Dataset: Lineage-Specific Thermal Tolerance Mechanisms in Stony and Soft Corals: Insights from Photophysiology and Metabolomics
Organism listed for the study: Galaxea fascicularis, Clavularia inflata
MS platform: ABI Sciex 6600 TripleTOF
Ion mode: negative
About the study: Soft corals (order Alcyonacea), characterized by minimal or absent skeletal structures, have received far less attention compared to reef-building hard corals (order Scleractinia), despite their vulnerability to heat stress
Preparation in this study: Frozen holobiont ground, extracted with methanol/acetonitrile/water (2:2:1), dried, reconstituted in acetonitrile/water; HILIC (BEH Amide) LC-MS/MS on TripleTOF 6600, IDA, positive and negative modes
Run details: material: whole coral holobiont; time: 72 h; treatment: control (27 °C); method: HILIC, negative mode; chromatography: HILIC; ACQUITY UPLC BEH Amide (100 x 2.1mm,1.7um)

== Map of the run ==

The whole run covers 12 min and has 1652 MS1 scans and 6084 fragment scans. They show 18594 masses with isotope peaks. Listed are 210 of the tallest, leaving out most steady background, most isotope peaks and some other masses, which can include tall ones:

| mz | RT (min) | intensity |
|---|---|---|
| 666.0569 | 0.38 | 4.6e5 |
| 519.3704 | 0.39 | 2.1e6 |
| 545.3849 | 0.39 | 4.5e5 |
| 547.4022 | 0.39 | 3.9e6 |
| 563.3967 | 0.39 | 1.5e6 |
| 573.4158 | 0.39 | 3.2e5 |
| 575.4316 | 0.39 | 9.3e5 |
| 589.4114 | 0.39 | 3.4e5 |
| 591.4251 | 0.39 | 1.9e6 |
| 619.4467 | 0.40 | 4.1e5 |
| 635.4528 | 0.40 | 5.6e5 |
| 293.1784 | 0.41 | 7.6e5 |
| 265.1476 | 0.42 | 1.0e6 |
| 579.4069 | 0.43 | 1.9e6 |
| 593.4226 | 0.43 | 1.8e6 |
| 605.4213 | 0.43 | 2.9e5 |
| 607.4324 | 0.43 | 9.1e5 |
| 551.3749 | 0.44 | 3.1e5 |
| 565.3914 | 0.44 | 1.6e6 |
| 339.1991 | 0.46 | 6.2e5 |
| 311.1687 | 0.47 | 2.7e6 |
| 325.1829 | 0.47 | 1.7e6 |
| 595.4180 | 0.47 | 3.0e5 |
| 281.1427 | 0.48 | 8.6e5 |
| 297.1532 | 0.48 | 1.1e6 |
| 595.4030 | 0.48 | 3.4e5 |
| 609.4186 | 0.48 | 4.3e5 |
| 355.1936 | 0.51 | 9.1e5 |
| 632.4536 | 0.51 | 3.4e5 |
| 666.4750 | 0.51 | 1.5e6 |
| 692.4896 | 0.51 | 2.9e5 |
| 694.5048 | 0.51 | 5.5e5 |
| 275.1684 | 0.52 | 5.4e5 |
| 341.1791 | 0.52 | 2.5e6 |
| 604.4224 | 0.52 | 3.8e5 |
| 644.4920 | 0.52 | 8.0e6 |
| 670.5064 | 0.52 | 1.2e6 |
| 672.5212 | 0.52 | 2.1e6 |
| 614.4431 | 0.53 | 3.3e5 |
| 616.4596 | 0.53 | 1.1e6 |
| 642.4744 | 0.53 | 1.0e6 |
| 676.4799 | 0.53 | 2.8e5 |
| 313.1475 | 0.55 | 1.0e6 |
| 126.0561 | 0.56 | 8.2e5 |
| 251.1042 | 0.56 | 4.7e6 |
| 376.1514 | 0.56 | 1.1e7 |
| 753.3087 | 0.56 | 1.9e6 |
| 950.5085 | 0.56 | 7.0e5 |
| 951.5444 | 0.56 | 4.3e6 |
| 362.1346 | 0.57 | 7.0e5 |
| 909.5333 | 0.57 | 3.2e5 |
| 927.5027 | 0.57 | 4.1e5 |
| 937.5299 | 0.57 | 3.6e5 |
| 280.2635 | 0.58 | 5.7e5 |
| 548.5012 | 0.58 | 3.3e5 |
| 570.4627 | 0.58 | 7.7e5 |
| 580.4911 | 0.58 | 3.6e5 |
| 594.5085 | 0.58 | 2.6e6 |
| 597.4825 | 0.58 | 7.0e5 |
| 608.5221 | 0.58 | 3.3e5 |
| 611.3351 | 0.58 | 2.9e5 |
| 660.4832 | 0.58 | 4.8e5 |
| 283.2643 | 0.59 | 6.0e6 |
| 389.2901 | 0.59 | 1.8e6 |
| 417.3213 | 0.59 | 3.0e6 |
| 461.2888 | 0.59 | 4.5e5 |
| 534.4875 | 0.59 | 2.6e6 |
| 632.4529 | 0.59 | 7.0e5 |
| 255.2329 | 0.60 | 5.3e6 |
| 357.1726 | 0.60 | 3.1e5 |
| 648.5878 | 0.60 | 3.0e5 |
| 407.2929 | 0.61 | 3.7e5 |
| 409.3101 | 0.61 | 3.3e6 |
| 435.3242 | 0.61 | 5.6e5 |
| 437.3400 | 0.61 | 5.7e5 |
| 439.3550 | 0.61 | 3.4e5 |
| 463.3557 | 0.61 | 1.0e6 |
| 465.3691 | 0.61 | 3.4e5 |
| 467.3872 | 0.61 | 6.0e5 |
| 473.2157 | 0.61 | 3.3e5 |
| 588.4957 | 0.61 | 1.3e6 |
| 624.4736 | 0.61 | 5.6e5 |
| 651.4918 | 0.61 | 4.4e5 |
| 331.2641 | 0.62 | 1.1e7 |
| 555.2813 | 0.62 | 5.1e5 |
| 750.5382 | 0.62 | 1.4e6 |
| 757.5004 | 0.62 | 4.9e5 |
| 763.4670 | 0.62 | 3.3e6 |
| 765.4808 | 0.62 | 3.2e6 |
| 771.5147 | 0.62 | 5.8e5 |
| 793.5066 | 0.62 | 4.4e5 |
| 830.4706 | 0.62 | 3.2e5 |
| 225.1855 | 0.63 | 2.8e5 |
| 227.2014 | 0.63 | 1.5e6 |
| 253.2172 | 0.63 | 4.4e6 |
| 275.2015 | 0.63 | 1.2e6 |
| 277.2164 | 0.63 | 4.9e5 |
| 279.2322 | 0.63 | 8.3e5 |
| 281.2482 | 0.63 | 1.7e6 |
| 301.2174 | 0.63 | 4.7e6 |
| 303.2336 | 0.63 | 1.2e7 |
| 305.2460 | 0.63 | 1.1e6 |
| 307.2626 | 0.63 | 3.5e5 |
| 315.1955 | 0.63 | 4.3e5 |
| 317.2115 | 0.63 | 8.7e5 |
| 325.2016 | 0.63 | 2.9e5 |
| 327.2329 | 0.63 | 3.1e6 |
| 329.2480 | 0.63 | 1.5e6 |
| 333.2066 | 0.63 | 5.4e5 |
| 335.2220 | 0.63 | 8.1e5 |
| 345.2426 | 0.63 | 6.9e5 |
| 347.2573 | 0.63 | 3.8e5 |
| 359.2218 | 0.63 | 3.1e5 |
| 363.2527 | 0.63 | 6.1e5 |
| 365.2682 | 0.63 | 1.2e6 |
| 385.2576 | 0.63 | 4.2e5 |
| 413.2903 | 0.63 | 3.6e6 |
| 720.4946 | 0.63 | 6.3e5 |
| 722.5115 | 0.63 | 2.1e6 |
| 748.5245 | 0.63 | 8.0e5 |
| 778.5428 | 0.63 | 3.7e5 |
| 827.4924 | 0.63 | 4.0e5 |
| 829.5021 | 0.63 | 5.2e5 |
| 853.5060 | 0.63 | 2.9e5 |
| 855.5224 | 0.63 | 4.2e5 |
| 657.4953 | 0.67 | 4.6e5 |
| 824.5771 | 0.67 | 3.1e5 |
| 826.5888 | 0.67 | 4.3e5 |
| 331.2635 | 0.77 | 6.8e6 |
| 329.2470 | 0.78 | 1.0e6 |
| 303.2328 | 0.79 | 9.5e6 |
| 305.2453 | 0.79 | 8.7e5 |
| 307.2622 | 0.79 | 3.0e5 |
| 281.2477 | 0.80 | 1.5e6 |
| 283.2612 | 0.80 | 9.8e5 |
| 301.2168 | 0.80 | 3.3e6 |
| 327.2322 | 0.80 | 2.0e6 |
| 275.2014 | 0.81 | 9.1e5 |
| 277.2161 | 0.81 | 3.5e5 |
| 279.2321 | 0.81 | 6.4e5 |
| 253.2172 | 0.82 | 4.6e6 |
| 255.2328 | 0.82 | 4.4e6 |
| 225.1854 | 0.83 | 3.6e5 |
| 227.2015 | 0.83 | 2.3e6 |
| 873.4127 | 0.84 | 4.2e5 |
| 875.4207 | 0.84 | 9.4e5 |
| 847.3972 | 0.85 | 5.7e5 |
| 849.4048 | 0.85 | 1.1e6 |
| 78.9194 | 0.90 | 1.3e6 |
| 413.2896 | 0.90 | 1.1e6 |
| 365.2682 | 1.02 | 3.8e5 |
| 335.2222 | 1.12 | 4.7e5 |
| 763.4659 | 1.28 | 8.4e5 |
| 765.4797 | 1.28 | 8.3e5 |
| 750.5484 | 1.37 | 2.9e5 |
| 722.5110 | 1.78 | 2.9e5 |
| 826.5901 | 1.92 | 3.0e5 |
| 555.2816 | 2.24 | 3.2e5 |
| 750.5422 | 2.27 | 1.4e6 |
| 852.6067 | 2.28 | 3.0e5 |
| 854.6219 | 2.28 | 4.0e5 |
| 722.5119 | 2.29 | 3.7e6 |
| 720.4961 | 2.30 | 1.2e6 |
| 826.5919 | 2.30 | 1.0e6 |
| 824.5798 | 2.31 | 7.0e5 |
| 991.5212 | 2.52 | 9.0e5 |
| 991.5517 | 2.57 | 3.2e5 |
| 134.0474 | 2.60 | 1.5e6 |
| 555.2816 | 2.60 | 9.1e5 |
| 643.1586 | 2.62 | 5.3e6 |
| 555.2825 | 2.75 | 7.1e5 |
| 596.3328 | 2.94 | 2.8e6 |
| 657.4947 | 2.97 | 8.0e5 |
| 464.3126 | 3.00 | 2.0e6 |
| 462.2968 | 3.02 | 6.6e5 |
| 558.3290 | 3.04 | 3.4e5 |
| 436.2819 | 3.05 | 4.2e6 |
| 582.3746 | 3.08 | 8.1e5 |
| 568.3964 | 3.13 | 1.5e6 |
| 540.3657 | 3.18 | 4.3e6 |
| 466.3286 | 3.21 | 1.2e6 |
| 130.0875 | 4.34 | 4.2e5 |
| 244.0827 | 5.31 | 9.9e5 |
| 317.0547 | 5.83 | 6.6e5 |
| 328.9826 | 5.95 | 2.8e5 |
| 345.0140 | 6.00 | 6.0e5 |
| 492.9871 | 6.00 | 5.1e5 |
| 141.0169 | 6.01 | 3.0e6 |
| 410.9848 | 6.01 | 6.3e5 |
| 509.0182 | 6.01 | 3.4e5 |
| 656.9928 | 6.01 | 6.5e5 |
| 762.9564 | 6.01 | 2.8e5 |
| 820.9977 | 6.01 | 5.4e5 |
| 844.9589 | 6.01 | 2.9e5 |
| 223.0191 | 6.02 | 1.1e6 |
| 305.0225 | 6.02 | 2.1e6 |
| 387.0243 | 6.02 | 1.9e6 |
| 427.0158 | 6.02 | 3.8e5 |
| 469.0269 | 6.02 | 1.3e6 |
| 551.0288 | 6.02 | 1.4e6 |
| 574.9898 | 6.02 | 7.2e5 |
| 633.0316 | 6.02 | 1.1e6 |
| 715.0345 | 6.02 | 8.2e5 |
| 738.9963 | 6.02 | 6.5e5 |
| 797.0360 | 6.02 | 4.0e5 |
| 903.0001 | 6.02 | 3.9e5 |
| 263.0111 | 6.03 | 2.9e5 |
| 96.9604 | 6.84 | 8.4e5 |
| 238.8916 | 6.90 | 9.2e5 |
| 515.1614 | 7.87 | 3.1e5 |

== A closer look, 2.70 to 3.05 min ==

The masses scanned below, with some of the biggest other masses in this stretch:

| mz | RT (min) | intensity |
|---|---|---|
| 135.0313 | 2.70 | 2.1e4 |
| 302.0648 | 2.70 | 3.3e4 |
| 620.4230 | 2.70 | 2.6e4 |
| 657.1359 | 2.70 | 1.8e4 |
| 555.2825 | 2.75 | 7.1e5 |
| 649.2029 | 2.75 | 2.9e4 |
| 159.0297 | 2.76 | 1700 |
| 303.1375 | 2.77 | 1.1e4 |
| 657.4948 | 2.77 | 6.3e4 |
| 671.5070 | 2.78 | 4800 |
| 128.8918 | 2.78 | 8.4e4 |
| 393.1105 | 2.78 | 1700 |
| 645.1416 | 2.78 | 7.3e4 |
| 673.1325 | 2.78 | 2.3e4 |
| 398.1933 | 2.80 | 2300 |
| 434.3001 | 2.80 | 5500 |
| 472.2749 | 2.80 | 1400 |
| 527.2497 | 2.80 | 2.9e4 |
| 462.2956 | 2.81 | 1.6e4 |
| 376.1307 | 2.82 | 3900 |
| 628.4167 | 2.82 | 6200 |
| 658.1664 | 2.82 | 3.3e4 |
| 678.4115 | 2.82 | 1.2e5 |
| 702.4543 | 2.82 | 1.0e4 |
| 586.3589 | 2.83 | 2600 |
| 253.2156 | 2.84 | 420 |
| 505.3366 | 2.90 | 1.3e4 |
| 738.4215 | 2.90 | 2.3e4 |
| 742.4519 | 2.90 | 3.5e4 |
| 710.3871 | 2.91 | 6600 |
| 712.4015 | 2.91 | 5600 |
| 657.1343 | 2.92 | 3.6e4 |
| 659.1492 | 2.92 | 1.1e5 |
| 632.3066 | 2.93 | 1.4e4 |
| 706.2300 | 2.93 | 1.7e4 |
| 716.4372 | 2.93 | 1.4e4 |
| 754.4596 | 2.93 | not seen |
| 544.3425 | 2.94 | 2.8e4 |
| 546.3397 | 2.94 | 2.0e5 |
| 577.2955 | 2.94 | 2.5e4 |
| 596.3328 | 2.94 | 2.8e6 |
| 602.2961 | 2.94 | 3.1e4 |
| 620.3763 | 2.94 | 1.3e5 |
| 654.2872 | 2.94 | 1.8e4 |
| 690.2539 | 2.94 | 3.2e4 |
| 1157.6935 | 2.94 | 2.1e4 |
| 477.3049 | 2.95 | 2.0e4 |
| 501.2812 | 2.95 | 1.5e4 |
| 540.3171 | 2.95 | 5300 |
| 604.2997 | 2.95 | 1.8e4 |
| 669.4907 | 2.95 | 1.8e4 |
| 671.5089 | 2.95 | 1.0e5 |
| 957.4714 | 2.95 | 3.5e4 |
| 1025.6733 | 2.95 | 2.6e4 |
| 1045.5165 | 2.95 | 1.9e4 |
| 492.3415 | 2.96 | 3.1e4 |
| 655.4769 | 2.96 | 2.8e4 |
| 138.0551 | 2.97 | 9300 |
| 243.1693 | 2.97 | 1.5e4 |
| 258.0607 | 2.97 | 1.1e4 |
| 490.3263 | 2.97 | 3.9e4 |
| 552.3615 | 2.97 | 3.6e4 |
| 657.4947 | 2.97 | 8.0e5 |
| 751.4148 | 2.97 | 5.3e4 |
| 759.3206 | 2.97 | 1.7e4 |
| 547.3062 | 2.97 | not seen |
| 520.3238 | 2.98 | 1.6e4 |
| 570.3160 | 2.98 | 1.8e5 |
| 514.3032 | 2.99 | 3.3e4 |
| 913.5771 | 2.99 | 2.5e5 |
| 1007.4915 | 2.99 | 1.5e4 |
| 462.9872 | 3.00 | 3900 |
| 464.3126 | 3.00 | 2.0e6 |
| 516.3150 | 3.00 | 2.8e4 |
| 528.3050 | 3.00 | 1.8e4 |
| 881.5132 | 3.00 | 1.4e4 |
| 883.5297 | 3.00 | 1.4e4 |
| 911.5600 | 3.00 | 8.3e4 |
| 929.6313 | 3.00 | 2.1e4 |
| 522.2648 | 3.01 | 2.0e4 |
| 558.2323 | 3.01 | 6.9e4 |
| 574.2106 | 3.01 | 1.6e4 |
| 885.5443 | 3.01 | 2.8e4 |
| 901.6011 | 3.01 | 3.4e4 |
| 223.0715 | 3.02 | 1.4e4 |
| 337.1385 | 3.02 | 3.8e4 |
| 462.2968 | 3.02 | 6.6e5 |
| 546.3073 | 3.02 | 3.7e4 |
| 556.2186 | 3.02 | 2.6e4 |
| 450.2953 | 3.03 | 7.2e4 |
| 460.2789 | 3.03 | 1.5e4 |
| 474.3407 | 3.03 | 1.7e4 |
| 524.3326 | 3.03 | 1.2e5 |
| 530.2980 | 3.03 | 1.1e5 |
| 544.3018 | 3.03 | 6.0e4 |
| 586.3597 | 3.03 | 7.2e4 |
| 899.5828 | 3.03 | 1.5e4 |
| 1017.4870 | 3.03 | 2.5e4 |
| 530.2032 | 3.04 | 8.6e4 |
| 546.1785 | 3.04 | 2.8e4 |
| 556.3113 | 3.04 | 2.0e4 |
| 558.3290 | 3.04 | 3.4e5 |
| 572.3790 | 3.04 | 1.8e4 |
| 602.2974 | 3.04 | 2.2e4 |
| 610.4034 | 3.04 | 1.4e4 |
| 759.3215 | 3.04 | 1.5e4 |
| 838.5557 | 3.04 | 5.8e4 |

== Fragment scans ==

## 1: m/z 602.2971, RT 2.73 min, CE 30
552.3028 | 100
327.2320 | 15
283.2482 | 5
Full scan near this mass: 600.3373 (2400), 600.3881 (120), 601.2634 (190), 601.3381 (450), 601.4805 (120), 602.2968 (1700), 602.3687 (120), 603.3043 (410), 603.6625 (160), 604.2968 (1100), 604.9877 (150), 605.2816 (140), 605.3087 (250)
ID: Ion formula probably C30H50ClNO7P-. This scan alone may not settle the call.

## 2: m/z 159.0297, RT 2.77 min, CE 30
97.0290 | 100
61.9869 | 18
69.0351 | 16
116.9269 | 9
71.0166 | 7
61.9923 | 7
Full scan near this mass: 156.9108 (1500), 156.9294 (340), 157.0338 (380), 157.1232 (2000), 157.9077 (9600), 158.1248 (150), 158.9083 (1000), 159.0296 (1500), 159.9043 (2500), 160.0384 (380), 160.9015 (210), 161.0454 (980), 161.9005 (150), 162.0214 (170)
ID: Ion formula C6H7O5-; adduct and structure open. Estimated probability 1.00.
Peak assignments:
- 97.0290 C5H5O2-
- 69.0351 C4H5O-

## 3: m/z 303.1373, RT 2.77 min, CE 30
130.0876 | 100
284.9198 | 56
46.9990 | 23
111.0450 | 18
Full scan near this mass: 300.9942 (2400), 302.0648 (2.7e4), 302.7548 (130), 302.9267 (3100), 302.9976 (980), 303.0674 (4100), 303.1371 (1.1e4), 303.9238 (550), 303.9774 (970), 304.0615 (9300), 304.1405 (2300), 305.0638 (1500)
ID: Ion formula probably C13H23N2O4S-. Estimated probability 0.51.
Ranked candidates for C13H24N2O4S [M-H]-:
- 6-(5-carboxypentylcarbamothioylamino)hexanoic acid, O=C(O)CCCCCNC(=S)NCCCCCC(=O)O: 0.37
- something else: 0.63
Peak assignments:
- 130.0876 C6H12NO2-
- 111.0450 C6H7O2-

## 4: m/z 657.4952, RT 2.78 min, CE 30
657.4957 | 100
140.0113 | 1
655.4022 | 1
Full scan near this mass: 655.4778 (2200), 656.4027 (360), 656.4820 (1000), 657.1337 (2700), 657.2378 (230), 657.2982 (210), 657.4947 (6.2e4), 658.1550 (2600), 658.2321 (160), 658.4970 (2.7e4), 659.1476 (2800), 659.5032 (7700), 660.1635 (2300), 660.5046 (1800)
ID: Tentatively the lipid PE-Cer 34:2;O2 (C36H71N2O6P, [M-H]-). Estimated probability 0.63.
Peak assignments:
- 657.4957 C36H70N2O6P- (precursor)
- 140.0113 C2H7NO4P-

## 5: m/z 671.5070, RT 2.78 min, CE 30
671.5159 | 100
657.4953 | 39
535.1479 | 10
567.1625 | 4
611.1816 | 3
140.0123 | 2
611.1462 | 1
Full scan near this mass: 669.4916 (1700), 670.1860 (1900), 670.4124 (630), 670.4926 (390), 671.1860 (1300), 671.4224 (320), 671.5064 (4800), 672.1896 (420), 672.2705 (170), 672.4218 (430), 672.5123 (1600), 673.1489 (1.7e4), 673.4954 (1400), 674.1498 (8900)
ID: C37H72N2O6P-; most likely C37H73N2O6P as [M-H]-. No structure assigned. This scan alone may not settle the call. Estimated probability 0.72.
Peak assignments:
- 671.5159 C37H72N2O6P- (precursor)
- 657.4953 C36H70N2O6P-
- 140.0123 C2H7NO4P-

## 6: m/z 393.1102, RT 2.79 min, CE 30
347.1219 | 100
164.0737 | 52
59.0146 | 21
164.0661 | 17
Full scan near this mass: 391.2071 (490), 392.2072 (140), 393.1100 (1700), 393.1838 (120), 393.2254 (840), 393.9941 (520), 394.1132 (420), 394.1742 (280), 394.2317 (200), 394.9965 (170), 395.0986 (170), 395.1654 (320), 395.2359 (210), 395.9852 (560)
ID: Ion formula probably C21H17N2O6-. This scan alone may not settle the call. Some main peaks are unassigned, so the spectrum may be mixed.

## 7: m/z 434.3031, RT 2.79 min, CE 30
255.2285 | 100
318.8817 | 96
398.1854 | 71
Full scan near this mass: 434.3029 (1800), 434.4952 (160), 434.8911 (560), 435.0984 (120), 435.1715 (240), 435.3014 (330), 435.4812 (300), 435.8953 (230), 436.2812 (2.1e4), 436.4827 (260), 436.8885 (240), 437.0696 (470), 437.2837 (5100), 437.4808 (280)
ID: Ion formula probably C22H45NO5P-. Some main peaks are unassigned, so the spectrum may be mixed.

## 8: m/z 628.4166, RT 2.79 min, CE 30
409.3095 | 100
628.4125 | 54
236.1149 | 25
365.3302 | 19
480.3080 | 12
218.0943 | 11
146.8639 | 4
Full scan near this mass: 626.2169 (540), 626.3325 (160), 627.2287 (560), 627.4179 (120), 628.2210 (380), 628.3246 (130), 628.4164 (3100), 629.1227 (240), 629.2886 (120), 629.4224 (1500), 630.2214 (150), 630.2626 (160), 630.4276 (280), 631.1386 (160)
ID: Ranked ion formulas (unconfirmed): C30H63NO10P-, score 0.41.

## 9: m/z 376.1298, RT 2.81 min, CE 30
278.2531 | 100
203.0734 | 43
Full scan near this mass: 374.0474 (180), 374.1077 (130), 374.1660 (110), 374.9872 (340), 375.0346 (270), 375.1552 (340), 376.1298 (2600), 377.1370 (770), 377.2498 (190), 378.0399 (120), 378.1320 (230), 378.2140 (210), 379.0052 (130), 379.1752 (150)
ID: Ion formula probably C21H18N3O4-. This scan alone may not settle the call. Some main peaks are unassigned, so the spectrum may be mixed.

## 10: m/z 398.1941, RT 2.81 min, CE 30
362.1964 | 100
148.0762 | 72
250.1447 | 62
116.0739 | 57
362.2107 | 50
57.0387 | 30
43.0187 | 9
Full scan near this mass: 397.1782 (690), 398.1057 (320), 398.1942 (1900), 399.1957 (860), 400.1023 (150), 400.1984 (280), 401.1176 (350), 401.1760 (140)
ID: Ranked ion formulas (unconfirmed): C23H28NO5-, score 0.18. Small ions: 43.0187 C2H3O-.

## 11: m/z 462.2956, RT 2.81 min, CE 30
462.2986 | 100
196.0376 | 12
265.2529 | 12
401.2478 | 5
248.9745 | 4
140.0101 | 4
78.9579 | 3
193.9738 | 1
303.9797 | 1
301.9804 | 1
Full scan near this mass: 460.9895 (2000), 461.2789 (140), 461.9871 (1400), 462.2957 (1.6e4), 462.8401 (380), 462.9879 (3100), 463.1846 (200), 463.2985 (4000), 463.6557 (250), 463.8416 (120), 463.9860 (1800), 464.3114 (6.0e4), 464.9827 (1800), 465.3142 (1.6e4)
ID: Ion formula C23H45NO6P-; adduct and structure open. Estimated probability 0.99. Class: Glycerophospholipids.
Peak assignments:
- 462.2986 C23H45NO6P- (precursor)
- 401.2478 C21H38O5P-
- 265.2529 C18H33O-
- 196.0376 C5H11NO5P-
- 78.9579 O3P-

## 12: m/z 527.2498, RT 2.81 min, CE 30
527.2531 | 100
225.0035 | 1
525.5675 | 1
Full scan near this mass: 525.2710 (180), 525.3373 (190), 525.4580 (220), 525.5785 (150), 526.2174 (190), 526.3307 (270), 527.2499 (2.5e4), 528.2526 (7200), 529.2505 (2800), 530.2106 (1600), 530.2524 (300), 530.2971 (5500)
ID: Probably SQMG 14:0, C23H44O11S, as [M-H]-. This scan alone may not settle the call. Estimated probability 0.83.
Peak assignments:
- 527.2531 C23H43O11S- (precursor)
- 225.0035 C9H5O7-

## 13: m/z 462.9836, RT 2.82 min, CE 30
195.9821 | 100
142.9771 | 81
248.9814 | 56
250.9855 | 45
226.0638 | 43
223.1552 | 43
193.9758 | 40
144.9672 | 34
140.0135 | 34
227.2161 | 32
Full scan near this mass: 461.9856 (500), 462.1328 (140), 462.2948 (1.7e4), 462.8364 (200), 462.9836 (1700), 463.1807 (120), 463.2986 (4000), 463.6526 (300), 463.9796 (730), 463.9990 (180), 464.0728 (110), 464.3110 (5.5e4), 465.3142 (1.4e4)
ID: Likely inorganic or metal-containing ion. This scan alone may not settle the call. Estimated probability 0.76. The spectrum may be mixed.

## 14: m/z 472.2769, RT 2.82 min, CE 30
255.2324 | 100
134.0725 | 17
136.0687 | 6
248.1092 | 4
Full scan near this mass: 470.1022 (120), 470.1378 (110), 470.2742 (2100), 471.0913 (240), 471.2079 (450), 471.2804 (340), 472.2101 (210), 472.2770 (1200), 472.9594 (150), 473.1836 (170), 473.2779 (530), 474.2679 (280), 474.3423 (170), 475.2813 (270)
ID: Ion formula probably C22H44NNaO6P-. This ion alone may not settle the call. Estimated probability 0.55.
Peak assignments:
- 255.2324 C16H31O2-
- 134.0725 C9H10O-•

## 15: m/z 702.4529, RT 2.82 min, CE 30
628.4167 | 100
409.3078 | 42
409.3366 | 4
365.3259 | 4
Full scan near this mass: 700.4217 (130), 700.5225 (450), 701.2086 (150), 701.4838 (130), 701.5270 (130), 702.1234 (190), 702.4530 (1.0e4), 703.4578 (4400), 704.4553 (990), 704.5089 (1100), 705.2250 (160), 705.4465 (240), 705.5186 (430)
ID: Ion formula probably C40H64NO9-. This scan alone may not settle the call. Estimated probability 0.70.
Ranked candidates for C38H61NO7 [M+CH3COO]-:
- CCC=CCC=CCC=CCC=CCC=CCC=CCC=CCCCCCC(=O)OCC(O)COC(OCC[N+](C)(C)C)C(=O)[O-]: 0.30
- something else: 0.70
Peak assignments:
- 628.4167 C37H58NO7-
- 409.3078 C28H41O2-

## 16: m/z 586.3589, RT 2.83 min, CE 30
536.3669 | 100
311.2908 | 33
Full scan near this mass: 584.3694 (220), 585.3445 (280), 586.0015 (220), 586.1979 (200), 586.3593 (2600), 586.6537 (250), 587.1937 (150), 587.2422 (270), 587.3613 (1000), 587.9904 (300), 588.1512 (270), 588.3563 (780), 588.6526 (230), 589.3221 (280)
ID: Ion formula probably C28H58ClNO7P-. This scan alone may not settle the call.

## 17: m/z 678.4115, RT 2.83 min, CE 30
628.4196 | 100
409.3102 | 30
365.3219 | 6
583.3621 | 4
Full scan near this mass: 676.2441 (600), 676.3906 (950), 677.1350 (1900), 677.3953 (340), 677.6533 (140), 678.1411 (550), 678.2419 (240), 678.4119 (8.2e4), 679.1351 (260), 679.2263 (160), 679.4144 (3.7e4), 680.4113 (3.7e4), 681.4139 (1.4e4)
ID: Tentatively CCC=CCC=CCC=CCC=CCC=CCC=CCC=CCCCCCC(=O)OCC(O)COC(OCC[N+](C)(C)C)C(=O)[O-] or a related isomer (C38H61NO7, [M+Cl]-). Estimated probability 0.66.
Peak assignments:
- 628.4196 C37H58NO7-
- 365.3219 C27H41-

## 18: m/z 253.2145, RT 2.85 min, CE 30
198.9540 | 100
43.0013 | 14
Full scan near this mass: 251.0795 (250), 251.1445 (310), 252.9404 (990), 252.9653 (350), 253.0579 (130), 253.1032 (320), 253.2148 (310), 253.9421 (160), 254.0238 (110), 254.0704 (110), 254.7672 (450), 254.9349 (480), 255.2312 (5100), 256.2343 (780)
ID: Ion formula probably C16H29O2-. May be an in-source fragment. Some main peaks are unassigned, so the spectrum may be mixed. The spectrum may be mixed.

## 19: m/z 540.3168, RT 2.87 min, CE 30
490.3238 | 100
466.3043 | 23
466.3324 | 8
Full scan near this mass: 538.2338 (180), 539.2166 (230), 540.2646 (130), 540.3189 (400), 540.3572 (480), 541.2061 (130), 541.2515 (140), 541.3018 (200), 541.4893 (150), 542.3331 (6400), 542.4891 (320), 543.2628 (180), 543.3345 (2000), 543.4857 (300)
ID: Ion formula probably C26H52ClNO6P-. This ion alone may not settle the call. The spectrum may be mixed.

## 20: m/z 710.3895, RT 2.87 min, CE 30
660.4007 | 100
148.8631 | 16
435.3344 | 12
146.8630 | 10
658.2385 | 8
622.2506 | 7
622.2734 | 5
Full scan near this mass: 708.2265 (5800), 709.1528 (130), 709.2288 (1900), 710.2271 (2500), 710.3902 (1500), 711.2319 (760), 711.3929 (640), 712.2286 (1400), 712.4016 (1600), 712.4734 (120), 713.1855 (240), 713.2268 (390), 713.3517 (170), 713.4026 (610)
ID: Ranked ion formulas (unconfirmed): C33H61NO13P-, score 0.12. The spectrum may be mixed.

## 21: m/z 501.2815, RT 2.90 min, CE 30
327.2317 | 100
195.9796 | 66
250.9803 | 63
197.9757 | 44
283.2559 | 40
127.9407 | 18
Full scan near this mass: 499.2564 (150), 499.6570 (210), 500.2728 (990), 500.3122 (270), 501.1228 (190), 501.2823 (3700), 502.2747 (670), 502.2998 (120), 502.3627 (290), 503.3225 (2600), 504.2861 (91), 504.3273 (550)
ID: Ion formula probably C29H41O7-. This scan alone may not settle the call. Some main peaks are unassigned, so the spectrum may be mixed.

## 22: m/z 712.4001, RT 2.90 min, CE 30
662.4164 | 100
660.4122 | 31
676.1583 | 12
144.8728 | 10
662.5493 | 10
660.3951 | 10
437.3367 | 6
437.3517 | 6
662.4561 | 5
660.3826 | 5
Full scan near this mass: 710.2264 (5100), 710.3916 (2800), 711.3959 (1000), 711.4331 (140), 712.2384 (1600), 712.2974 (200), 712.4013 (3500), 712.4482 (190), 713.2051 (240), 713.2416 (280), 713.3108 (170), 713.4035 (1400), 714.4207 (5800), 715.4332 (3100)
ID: Ranked ion formulas (unconfirmed): C33H63NO13P-, score 0.30.

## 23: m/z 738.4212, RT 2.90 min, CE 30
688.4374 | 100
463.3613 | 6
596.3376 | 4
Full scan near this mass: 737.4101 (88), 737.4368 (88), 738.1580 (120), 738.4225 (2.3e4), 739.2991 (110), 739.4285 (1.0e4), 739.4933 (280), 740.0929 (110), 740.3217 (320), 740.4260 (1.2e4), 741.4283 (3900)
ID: Ion formula probably C40H66ClNO7P-.

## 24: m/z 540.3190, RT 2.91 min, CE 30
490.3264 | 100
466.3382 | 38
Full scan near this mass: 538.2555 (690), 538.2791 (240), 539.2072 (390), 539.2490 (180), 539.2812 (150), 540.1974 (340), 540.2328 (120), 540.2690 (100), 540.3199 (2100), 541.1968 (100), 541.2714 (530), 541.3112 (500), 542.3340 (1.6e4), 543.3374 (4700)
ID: Ion formula probably C26H52ClNO6P-. This ion alone may not settle the call. Estimated probability 0.72.

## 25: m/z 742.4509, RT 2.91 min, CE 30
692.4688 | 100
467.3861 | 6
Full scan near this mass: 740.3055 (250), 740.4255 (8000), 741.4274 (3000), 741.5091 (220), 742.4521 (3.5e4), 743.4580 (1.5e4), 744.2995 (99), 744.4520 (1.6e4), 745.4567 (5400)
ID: Ion formula probably C40H70ClNO7P-.

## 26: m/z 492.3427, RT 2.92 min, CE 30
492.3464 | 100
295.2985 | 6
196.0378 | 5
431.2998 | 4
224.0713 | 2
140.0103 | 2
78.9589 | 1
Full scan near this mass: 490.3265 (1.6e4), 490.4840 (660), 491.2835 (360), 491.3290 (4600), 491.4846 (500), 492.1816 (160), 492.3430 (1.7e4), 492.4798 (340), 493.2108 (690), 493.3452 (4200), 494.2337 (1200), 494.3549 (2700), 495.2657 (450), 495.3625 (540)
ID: Ion formula C25H51NO6P-; adduct and structure open. Estimated probability 0.98. Class: Glycerophospholipids.
Peak assignments:
- 492.3464 C25H51NO6P- (precursor)
- 295.2985 C20H39O-
- 196.0378 C5H11NO5P-
- 78.9589 O3P-

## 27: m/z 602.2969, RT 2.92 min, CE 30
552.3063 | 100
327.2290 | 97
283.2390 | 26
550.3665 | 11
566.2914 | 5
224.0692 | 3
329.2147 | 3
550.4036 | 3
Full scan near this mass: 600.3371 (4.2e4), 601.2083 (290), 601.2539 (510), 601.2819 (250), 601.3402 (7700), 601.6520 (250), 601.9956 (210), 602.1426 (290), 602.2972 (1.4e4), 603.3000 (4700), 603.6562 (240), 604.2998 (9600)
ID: Tentatively the lipid LPC 22:6 (C30H50NO7P, [M+Cl]-). Estimated probability 0.56.
Peak assignments:
- 327.2290 C15H36O5P-

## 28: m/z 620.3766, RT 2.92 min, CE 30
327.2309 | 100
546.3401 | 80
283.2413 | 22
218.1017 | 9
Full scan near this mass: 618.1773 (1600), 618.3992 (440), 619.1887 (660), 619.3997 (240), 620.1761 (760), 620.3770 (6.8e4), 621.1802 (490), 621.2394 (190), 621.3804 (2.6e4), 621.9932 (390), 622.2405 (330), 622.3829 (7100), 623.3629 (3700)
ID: Ranked ion formulas (unconfirmed): C27H59NO12P-, score 0.65; C34H54NO9-, score 0.32. Under C27H59NO12P-: fragment formulas: 546.3401 C24H53NO10P-, 283.2413 C21H31-, 218.1017 C9H16NO5-.

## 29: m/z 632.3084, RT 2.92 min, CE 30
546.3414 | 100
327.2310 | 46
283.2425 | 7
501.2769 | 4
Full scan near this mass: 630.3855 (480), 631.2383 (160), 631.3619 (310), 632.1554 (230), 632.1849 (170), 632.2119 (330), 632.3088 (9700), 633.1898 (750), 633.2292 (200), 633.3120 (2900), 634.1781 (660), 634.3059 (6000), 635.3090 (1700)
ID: Ranked ion formulas (unconfirmed): C30H50NO11S-, score 0.12.

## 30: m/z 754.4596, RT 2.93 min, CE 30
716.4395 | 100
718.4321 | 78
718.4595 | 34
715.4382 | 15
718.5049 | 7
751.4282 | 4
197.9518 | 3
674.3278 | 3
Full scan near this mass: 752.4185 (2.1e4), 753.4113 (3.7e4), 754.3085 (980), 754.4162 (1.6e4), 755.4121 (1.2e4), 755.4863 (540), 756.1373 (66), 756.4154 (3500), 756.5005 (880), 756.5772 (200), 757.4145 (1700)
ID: Ranked ion formulas (unconfirmed): C40H70NO8P2-, score 0.17.

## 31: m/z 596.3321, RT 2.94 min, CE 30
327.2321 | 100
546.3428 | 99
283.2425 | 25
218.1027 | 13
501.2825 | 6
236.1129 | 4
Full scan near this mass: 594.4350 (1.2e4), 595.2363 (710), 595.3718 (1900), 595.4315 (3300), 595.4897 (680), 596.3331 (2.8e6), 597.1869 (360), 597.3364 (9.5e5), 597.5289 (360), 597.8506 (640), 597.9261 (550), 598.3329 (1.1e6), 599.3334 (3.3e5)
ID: Tentatively LDGCC 22:6, CCC=CCC=CCC=CCC=CCC=CCC=CCCC(=O)OCC(O)COC(OCC[N+](C)(C)C)C(=O)[O-] or a related isomer (C32H51NO7, [M+Cl]-). Estimated probability 0.52.
Peak assignments:
- 546.3428 C31H48NO7-
- 327.2321 C22H31O2-
- 283.2425 C21H31-
- 236.1129 C9H18NO6-
- 218.1027 C9H16NO5-

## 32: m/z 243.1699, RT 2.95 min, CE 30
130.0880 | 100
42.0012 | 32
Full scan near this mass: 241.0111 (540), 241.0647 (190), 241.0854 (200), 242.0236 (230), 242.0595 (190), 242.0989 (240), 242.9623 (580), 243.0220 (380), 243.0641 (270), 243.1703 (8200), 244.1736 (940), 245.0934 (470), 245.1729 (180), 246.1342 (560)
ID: C12H23N2O3-; most likely C12H24N2O3 as [M-H]-. No structure assigned. Estimated probability 0.92. Class: Carboxylic acids and derivatives. This scan alone may not settle the call.
Ranked candidates for C12H24N2O3 [M-H]-:
- 2-(6-aminohexanoylamino)-4-methylpentanoic acid, CC(C)CC(NC(=O)CCCCCN)C(=O)O: 0.12
- Leucylleucine, CC(C)CC(N)C(=O)NC(CC(C)C)C(=O)O: 0.04
- something else: 0.84
Peak assignments:
- 130.0880 C6H12NO2-

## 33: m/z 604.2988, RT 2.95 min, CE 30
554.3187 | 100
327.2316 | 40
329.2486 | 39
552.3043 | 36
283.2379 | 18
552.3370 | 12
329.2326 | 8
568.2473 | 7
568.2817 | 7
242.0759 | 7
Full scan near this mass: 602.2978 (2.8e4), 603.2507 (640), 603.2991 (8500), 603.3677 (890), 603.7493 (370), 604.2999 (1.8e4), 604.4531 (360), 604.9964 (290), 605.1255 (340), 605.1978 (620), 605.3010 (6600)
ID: Ion formula probably C30H50ClNO7P-. The selected precursor is its M+2 isotope peak.

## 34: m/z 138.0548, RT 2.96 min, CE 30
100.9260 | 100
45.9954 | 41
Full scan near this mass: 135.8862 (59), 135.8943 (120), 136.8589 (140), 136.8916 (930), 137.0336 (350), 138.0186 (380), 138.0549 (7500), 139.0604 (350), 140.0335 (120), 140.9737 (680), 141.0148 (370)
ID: Ion formula C7H8NO2-; adduct and structure open. This scan alone may not settle the call. Some main peaks are unassigned, so the spectrum may be mixed.

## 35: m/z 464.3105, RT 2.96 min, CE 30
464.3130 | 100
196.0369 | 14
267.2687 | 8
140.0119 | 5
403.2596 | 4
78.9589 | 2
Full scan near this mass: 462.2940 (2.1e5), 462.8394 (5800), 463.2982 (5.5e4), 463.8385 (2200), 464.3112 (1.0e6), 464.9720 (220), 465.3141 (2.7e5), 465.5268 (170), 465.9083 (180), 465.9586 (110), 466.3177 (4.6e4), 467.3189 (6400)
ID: Ion formula C23H47NO6P-; adduct and structure open. Estimated probability 1.00.
Peak assignments:
- 464.3130 C23H47NO6P- (precursor)
- 403.2596 C21H40O5P-
- 267.2687 C18H35O-
- 196.0369 C5H11NO5P-
- 140.0119 C2H7NO4P-
- 78.9589 O3P-

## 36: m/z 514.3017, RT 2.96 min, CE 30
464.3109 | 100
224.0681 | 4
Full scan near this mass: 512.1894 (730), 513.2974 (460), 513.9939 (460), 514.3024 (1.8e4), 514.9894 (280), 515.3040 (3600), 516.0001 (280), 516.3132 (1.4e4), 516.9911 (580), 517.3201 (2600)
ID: C24H50ClNO6P-; most likely C24H50NO6P as [M+Cl]-. No structure assigned. Estimated probability 0.71.

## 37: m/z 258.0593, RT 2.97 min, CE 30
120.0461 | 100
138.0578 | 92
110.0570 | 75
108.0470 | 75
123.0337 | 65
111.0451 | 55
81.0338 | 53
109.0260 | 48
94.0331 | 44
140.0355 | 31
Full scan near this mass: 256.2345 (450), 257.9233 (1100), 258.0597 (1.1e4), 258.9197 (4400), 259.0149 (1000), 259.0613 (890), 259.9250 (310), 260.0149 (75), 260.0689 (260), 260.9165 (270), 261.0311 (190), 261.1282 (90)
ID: No annotation.

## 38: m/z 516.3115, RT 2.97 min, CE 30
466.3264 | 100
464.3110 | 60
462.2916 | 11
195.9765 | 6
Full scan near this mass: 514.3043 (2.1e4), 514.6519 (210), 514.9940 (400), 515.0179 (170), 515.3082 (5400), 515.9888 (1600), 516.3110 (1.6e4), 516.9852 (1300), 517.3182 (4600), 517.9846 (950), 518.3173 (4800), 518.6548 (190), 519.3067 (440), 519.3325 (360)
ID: Ion formula probably C24H50ClNO6P-. The selected precursor is its M+2 isotope peak. Estimated probability 0.53.

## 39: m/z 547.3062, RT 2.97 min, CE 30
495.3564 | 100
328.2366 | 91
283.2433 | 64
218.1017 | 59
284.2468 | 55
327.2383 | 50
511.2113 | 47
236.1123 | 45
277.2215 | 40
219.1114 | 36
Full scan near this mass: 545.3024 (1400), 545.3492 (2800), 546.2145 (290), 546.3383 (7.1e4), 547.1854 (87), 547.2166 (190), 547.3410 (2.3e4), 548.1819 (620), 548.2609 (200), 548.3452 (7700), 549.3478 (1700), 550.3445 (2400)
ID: Not annotated.

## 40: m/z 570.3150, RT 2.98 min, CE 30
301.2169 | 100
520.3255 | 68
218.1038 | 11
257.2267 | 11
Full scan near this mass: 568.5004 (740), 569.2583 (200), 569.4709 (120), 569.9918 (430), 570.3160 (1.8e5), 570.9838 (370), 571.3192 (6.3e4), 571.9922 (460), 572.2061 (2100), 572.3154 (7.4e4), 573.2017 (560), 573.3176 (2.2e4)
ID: Ranked ion formulas (unconfirmed): C30H49ClNO7-, score 0.08.

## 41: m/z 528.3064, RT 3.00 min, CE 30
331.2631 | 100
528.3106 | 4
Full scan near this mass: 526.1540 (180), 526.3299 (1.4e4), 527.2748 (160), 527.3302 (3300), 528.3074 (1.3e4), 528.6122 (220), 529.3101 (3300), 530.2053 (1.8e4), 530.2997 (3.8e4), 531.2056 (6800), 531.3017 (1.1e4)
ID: lysophosphatidylethanolamine; LPE 22:4; C27H48NO7P; [M-H]-.
Peak assignments:
- 528.3106 C27H47NO7P- (precursor)
- 331.2631 C22H35O2-

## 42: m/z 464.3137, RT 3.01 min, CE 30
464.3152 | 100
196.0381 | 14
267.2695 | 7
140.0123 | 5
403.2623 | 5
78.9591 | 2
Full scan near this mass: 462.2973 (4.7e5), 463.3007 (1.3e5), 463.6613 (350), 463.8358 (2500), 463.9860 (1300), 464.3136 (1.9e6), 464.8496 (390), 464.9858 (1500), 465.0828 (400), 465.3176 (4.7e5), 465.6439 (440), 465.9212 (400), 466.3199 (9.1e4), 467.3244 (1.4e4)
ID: Ion formula C23H47NO6P-; adduct and structure open. Estimated probability 1.00. Class: Glycerophospholipids.
Peak assignments:
- 464.3152 C23H47NO6P- (precursor)
- 403.2623 C21H40O5P-
- 267.2695 C18H35O-
- 196.0381 C5H11NO5P-
- 140.0123 C2H7NO4P-
- 78.9591 O3P-

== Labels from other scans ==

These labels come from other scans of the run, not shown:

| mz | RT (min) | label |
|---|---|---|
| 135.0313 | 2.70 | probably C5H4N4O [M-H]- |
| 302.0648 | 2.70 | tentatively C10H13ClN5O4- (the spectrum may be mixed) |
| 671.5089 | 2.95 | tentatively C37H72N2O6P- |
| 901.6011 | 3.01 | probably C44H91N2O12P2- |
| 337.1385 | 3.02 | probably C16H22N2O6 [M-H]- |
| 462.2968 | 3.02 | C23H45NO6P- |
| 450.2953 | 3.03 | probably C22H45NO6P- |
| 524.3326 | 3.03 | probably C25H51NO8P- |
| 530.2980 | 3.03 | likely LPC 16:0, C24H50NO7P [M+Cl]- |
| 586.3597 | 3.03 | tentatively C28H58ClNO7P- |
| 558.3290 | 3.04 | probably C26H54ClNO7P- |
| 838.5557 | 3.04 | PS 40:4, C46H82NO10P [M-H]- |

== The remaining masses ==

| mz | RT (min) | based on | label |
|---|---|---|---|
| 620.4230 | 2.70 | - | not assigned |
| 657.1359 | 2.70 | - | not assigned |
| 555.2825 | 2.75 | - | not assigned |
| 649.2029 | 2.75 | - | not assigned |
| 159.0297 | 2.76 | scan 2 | C6H7O5- |
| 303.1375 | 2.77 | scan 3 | tentatively C13H23N2O4S- |
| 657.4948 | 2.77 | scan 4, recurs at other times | tentatively PE-Cer 34:2;O2, C36H71N2O6P [M-H]- (perhaps background, or a peak's tail) |
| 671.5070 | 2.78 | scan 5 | probably C37H73N2O6P [M-H]- |
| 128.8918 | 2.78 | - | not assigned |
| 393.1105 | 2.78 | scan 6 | tentatively C21H17N2O6- (the spectrum may be mixed) |
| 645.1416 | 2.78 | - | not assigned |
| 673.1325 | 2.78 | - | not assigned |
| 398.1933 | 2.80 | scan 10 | not assigned |
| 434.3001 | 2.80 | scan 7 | tentatively C22H45NO5P- (the spectrum may be mixed) |
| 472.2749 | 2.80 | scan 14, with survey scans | probably an isotope peak of 470.2762, and not the ion that its scan alone suggests |
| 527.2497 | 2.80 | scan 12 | likely SQMG 14:0, C23H44O11S [M-H]- |
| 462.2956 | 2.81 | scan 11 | C23H45NO6P- |
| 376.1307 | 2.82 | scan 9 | tentatively C21H18N3O4- (the spectrum may be mixed) |
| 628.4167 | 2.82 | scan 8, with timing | probably an in-source fragment of the molecule that gives 678.4115 (C38H61NO7) |
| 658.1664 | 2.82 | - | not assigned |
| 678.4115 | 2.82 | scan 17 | tentatively CCC=CCC=CCC=CCC=CCC=CCC=CCC=CCCCCCC(=O)OCC(O)COC(OCC[N+](C)(C)C)C(=O)[O-] or an isomer, C38H61NO7 [M+Cl]- |
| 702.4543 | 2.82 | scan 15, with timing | probably [M+CH3COO]- of the molecule that gives 678.4115 (C38H61NO7) |
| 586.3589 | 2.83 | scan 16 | tentatively C28H58ClNO7P- |
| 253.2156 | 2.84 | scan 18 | tentatively C16H29O2- (the spectrum may be mixed) |
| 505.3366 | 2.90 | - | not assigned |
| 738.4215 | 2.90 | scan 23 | tentatively C40H66ClNO7P- |
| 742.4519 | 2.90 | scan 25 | tentatively C40H70ClNO7P- |
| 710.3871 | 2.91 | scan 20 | not assigned |
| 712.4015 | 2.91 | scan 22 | not assigned |
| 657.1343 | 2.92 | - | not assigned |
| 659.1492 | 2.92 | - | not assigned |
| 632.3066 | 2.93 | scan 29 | not assigned |
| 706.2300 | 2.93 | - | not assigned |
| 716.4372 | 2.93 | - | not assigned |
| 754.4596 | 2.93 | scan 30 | not assigned |
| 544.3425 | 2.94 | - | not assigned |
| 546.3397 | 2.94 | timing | probably an in-source fragment of the molecule that gives 596.3328 (tentatively LDGCC 22:6 or an isomer) |
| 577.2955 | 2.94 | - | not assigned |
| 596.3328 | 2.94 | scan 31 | tentatively LDGCC 22:6 or an isomer, C32H51NO7 [M+Cl]- |
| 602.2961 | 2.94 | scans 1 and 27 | tentatively LPC 22:6, C30H50NO7P [M+Cl]- |
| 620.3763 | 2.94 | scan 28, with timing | probably [M+CH3COO]- of the molecule that gives 596.3328 (tentatively LDGCC 22:6 or an isomer) |
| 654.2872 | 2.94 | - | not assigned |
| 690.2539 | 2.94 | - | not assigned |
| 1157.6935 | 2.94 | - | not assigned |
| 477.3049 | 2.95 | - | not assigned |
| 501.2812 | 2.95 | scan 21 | tentatively C29H41O7- (the spectrum may be mixed) |
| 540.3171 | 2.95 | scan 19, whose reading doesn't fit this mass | not assigned |
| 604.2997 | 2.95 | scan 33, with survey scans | probably an isotope peak of 602.2961 |
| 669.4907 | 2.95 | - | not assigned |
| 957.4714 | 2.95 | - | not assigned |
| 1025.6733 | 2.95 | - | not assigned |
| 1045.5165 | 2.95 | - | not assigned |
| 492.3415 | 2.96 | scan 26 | C25H51NO6P- |
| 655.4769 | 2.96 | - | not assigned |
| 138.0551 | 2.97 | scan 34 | probably C7H8NO2- (the spectrum may be mixed) |
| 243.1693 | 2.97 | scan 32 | probably C12H24N2O3 [M-H]- |
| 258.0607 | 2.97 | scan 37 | not assigned |
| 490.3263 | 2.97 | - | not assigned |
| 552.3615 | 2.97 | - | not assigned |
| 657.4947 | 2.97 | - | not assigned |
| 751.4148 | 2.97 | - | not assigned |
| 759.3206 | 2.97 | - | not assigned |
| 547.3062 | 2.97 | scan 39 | not assigned |
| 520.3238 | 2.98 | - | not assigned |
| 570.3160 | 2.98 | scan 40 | not assigned |
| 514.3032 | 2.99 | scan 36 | probably C24H50NO6P [M+Cl]- |
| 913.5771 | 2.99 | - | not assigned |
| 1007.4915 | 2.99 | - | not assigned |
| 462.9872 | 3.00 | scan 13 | probably an inorganic or metal-containing ion |
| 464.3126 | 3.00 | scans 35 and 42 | C23H47NO6P- |
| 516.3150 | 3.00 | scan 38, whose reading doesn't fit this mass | not assigned |
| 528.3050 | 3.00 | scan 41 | LPE 22:4, C27H48NO7P [M-H]- |
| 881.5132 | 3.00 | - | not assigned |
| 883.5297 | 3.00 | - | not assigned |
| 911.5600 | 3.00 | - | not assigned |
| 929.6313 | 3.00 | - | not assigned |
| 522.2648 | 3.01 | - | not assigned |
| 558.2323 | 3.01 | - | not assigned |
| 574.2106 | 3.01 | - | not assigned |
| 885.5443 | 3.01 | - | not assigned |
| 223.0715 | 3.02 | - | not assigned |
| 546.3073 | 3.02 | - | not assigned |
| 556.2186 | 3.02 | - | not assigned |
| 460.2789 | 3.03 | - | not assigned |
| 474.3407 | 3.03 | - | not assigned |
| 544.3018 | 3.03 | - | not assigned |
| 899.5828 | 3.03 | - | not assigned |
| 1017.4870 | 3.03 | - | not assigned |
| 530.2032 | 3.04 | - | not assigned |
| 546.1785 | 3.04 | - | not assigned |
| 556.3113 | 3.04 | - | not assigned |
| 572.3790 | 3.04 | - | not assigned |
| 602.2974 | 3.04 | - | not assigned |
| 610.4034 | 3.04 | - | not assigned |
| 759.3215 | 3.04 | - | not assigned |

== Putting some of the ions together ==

- At 2.82 min, 3 masses probably come from one molecule, tentatively CCC=CCC=CCC=CCC=CCC=CCC=CCC=CCCCCCC(=O)OCC(O)COC(OCC[N+](C)(C)C)C(=O)[O-] or an isomer (C38H61NO7): 678.4115 [M+Cl]-, 702.4543 [M+CH3COO]- and 628.4167 fragment.
- At 2.94 min, 3 masses probably come from one molecule, tentatively LDGCC 22:6 or an isomer (C32H51NO7): 596.3328 [M+Cl]-, 620.3763 [M+CH3COO]- and 546.3397 fragment.